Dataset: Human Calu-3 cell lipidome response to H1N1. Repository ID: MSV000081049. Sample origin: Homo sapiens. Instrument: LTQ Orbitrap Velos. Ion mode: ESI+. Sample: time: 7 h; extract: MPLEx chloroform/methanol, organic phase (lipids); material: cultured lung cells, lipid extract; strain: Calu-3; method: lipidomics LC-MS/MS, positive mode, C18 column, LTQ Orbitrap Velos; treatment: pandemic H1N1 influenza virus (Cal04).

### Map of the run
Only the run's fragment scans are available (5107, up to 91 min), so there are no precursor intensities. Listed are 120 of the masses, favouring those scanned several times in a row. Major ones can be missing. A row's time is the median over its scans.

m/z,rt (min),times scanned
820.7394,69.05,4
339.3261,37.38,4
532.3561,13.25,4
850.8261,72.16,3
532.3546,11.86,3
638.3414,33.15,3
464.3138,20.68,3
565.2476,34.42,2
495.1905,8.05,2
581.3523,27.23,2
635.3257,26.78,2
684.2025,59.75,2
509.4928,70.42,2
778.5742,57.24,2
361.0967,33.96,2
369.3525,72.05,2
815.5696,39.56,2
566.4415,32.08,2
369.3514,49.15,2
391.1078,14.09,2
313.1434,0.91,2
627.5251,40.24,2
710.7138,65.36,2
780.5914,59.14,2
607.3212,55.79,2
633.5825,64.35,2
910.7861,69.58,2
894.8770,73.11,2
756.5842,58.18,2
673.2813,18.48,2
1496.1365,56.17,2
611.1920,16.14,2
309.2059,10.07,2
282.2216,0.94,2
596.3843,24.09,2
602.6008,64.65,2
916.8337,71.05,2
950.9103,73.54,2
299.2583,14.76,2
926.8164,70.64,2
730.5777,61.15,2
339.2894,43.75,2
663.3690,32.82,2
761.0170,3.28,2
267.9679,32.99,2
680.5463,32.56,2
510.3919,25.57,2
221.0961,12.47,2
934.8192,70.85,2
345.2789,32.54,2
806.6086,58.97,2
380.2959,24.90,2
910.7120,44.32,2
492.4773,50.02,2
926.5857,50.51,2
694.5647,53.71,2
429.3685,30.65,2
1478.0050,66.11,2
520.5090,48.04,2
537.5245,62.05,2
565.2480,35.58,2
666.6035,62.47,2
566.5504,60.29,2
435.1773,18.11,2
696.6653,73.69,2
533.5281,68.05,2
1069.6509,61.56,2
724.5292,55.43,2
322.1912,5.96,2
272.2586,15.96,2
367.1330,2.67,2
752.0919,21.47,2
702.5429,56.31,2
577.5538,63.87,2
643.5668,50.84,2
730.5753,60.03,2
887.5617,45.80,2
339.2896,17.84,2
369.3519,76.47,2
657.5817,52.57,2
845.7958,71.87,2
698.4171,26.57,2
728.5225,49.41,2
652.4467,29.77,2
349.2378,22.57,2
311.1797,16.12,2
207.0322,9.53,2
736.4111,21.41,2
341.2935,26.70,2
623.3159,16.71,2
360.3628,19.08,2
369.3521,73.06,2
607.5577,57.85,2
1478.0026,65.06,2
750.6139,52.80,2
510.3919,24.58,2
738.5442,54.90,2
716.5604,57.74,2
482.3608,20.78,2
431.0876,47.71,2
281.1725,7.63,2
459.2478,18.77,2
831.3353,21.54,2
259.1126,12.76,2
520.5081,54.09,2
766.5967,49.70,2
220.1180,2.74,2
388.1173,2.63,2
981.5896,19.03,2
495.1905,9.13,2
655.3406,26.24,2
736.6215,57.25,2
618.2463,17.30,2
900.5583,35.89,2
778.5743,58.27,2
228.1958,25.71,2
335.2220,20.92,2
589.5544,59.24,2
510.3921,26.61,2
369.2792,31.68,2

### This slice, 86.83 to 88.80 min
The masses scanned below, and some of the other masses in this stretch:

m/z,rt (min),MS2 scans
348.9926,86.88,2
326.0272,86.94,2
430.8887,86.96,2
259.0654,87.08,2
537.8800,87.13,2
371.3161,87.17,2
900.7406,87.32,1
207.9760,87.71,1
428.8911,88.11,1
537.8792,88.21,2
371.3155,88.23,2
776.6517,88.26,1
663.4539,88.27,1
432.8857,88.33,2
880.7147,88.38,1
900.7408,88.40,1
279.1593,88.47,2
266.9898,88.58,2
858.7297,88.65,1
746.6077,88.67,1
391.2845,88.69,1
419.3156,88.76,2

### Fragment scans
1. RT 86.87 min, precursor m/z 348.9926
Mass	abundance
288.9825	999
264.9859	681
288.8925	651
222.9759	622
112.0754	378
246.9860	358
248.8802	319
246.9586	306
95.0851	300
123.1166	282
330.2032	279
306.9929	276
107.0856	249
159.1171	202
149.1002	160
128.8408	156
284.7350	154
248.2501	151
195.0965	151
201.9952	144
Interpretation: Reads as inorganic or metal-containing ion. (p = 0.80)

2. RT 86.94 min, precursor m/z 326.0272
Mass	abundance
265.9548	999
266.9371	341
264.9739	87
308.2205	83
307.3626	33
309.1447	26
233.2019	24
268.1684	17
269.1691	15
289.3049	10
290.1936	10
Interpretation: Reads as inorganic or metal-containing ion. (p = 0.80)

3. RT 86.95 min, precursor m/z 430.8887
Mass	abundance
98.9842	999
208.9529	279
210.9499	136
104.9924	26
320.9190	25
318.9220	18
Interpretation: Reads as inorganic or metal-containing ion. (p = 0.80)

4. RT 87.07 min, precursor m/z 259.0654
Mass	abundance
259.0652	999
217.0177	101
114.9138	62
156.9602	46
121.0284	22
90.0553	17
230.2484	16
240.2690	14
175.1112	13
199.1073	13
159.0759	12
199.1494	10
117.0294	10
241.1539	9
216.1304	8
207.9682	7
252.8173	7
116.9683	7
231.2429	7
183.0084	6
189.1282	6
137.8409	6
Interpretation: Precursor loses C3H6 to 217.0177. Low-mass fragments fit 159.0759 C6H11N2O3+. No confident formula. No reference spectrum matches.

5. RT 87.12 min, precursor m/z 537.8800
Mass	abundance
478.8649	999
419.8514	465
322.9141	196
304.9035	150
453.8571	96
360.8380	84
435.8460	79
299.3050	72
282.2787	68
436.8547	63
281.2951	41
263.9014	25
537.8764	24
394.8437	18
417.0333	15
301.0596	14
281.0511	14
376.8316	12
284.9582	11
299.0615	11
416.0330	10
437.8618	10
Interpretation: Reads as inorganic or metal-containing ion. (p = 0.80)

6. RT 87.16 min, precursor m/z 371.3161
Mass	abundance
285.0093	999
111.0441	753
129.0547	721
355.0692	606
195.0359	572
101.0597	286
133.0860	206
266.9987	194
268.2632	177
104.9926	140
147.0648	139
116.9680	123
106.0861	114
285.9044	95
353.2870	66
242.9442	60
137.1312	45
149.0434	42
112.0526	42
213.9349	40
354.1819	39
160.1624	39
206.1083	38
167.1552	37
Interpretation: Ion formula C22H43O4+; adduct and structure open.

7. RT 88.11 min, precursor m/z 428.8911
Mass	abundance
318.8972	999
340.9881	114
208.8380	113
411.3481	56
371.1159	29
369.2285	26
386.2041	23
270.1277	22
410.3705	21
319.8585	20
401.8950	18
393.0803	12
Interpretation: Ion formula C9H16Cl6O4P+; adduct and structure open. A better scan would help confirm this.

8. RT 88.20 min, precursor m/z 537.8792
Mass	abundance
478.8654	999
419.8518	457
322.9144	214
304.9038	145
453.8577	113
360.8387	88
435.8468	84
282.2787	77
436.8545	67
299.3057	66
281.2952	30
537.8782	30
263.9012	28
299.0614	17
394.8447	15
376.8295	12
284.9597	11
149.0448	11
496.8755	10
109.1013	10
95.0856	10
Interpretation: Reads as inorganic or metal-containing ion. (p = 0.80)

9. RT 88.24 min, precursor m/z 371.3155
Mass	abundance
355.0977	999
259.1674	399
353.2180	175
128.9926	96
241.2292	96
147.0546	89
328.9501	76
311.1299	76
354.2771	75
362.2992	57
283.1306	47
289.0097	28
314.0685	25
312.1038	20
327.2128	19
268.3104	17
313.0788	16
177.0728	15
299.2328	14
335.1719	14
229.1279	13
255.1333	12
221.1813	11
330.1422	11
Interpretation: Ion formula C22H43O4+; adduct and structure open. A better scan would help confirm this. Much of the strong signal is not assigned to this ion.

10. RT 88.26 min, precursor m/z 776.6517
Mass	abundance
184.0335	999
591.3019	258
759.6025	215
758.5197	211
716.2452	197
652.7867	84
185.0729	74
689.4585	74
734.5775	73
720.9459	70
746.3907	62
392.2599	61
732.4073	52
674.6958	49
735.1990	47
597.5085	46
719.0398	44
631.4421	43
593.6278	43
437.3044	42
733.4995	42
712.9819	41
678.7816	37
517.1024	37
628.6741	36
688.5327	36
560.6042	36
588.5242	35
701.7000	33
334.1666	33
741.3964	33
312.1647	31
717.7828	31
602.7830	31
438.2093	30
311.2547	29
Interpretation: Tentative composition C44H91NO7P+. A better scan would help confirm this. Much of the strong signal is not assigned to this ion.

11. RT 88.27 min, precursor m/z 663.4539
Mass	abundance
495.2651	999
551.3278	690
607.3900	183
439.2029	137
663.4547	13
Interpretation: [M+H]+ of C42H63O4P, probably Tris(2,4-di-tert-butylphenyl)phosphate, CC(C)(C)c1ccc(OP(=O)(Oc2ccc(C(C)(C)C)cc2C(C)(C)C)Oc2ccc(C(C)(C)C)cc2C(C)(C)C)c(C(C)(C)C)c1. (p = 0.80). Likely class: Organic phosphoric acids and derivatives.
Structure candidates for C42H63O4P [M+H]+, most likely first:
  Tris(2,4-di-tert-butylphenyl)phosphate, CC(C)(C)c1ccc(OP(=O)(Oc2ccc(C(C)(C)C)cc2C(C)(C)C)Oc2ccc(C(C)(C)C)cc2C(C)(C)C)c(C(C)(C)C)c1, p=80%
  tris(3,5-ditert-butylphenyl) phosphate, CC(C)(C)c1cc(OP(=O)(Oc2cc(C(C)(C)C)cc(C(C)(C)C)c2)Oc2cc(C(C)(C)C)cc(C(C)(C)C)c2)cc(C(C)(C)C)c1, p=4%
  not listed, p=16%
Fragment ions:
  663.4547 precursor
  607.3900 C38H56O4P+
  551.3278 C34H48O4P+
  495.2651 C30H40O4P+
  439.2029 C26H32O4P+

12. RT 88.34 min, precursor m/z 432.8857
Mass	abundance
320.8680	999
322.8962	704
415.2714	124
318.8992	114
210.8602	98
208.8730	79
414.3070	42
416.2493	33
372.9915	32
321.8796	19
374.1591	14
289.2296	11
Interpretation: Reads as inorganic or metal-containing ion. A better scan would help confirm this. (p = 0.78)

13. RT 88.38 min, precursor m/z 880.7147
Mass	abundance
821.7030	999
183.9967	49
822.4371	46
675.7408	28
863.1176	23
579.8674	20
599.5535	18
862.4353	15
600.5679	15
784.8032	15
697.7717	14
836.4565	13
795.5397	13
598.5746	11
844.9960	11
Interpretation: Tentatively the lipid PC 44:2 (C52H100NO8P, [M+H-H2O]+). (p = 0.51).
Fragment ions:
  821.7030 C50H96NO5P+•

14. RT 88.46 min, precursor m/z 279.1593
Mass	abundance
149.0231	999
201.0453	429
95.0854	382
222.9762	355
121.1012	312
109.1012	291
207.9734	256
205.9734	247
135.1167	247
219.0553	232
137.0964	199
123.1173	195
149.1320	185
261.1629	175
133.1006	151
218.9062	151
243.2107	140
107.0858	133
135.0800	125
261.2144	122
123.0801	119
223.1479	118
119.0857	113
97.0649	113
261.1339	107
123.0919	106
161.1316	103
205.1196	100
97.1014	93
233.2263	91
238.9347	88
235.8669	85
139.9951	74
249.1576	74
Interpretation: Tentatively Dibutyl phthalate, CCCCOC(=O)c1ccccc1C(=O)OCCCC or a related isomer (C16H22O4, [M+H]+). (p = 0.56). Likely class: Benzene and substituted derivatives.
Structure candidates for C16H22O4 [M+H]+, most likely first:
  Dibutyl phthalate, CCCCOC(=O)c1ccccc1C(=O)OCCCC, p=7%
  Octyl hydrogen phthalate, CCCCCCCCOC(=O)c1ccccc1C(=O)O, p=3%
  not listed, p=90%
Fragment ions:
  161.1316 C12H17+
  149.1320 C11H17+
  149.0231 C8H5O3+
  137.0964 C9H13O+
  135.1167 C10H15+
  135.0800 C9H11O+
  133.1006 C10H13+
  123.1173 C9H15+
  123.0801 C8H11O+
  121.1012 C9H13+
  119.0857 C9H11+
  109.1012 C8H13+
  107.0858 C8H11+
  97.1014 C7H13+
  97.0649 C6H9O+
  95.0854 C7H11+

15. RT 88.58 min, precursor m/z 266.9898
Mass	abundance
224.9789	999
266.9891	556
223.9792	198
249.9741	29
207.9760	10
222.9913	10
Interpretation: Reads as inorganic or metal-containing ion. (p = 0.80)

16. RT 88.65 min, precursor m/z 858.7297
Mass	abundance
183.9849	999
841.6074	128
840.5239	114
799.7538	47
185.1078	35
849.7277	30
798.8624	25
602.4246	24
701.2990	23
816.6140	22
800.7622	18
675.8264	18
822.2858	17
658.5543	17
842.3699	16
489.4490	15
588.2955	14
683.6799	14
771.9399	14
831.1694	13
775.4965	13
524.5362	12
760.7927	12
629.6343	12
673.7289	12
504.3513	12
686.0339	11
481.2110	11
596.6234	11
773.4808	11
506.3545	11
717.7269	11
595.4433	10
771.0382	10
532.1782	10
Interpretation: Tentative composition C50H101NO7P+. This ion alone may not settle the call. Much of the strong signal is not assigned to this ion.

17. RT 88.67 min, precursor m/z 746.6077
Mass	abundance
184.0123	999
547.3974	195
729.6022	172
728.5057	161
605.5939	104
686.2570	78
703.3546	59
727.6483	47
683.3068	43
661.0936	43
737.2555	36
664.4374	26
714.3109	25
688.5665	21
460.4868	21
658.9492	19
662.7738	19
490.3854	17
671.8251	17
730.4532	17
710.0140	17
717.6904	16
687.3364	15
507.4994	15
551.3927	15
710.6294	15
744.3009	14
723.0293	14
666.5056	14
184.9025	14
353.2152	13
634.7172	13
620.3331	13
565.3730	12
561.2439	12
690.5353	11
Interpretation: Tentative composition C42H85NO7P+. (p = 0.55) Likely class: Glycerophospholipids.

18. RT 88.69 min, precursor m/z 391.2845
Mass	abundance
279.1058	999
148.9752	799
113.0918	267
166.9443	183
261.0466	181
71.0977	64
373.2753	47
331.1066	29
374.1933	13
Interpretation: Likely formula C24H38O4 ([M+H]+, ion C24H39O4+). Much of the strong signal is not assigned to this ion.

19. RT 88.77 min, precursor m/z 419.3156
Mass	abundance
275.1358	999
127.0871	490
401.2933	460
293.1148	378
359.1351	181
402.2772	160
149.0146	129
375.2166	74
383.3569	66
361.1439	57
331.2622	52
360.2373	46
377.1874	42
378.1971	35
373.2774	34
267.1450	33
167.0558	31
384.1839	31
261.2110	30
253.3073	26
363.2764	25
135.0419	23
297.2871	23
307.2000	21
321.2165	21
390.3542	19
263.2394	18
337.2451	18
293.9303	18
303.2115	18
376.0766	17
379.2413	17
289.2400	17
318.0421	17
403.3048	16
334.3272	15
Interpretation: Tentative composition C26H43O4+. A better scan would help confirm this. Much of the strong signal is not assigned to this ion.

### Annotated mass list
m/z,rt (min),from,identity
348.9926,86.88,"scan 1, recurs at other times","probably an inorganic or metal-containing ion (perhaps background, or a peak's tail)"
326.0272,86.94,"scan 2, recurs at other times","probably an inorganic or metal-containing ion (perhaps background, or a peak's tail)"
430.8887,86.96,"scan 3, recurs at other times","probably an inorganic or metal-containing ion (perhaps background, or a peak's tail)"
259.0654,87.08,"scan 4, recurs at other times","no label (perhaps background, or a peak's tail)"
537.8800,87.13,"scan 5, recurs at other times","probably an inorganic or metal-containing ion (perhaps background, or a peak's tail)"
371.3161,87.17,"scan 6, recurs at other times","probably C22H43O4+ (perhaps background, or a peak's tail)"
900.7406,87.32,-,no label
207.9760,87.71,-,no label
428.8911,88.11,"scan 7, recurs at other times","probably C9H16Cl6O4P+ (perhaps background, or a peak's tail)"
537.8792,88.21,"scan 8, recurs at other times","probably an inorganic or metal-containing ion (perhaps background, or a peak's tail)"
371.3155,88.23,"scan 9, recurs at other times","probably C22H43O4+ (the spectrum may be mixed) (perhaps background, or a peak's tail)"
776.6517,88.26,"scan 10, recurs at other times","tentatively C44H91NO7P+ (the spectrum may be mixed) (perhaps background, or a peak's tail)"
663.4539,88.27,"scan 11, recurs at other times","likely Tris(2,4-di-tert-butylphenyl)phosphate, C42H63O4P [M+H]+, usually a lab contaminant (perhaps background, or a peak's tail)"
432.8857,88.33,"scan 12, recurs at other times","probably an inorganic or metal-containing ion (perhaps background, or a peak's tail)"
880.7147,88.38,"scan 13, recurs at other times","tentatively PC 44:2, C52H100NO8P [M+H-H2O]+ (perhaps background, or a peak's tail)"
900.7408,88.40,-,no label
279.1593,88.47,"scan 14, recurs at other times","tentatively Dibutyl phthalate or an isomer, C16H22O4 [M+H]+, usually a lab contaminant (perhaps background, or a peak's tail)"
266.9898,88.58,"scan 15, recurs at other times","probably an inorganic or metal-containing ion (perhaps background, or a peak's tail)"
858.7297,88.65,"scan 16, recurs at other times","tentatively C50H101NO7P+ (the spectrum may be mixed) (perhaps background, or a peak's tail)"
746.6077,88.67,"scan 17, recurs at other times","tentatively C42H85NO7P+ (perhaps background, or a peak's tail)"
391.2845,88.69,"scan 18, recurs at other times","probably C24H38O4 [M+H]+ (the spectrum may be mixed) (perhaps background, or a peak's tail)"
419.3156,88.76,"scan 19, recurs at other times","tentatively C26H43O4+ (the spectrum may be mixed) (perhaps background, or a peak's tail)"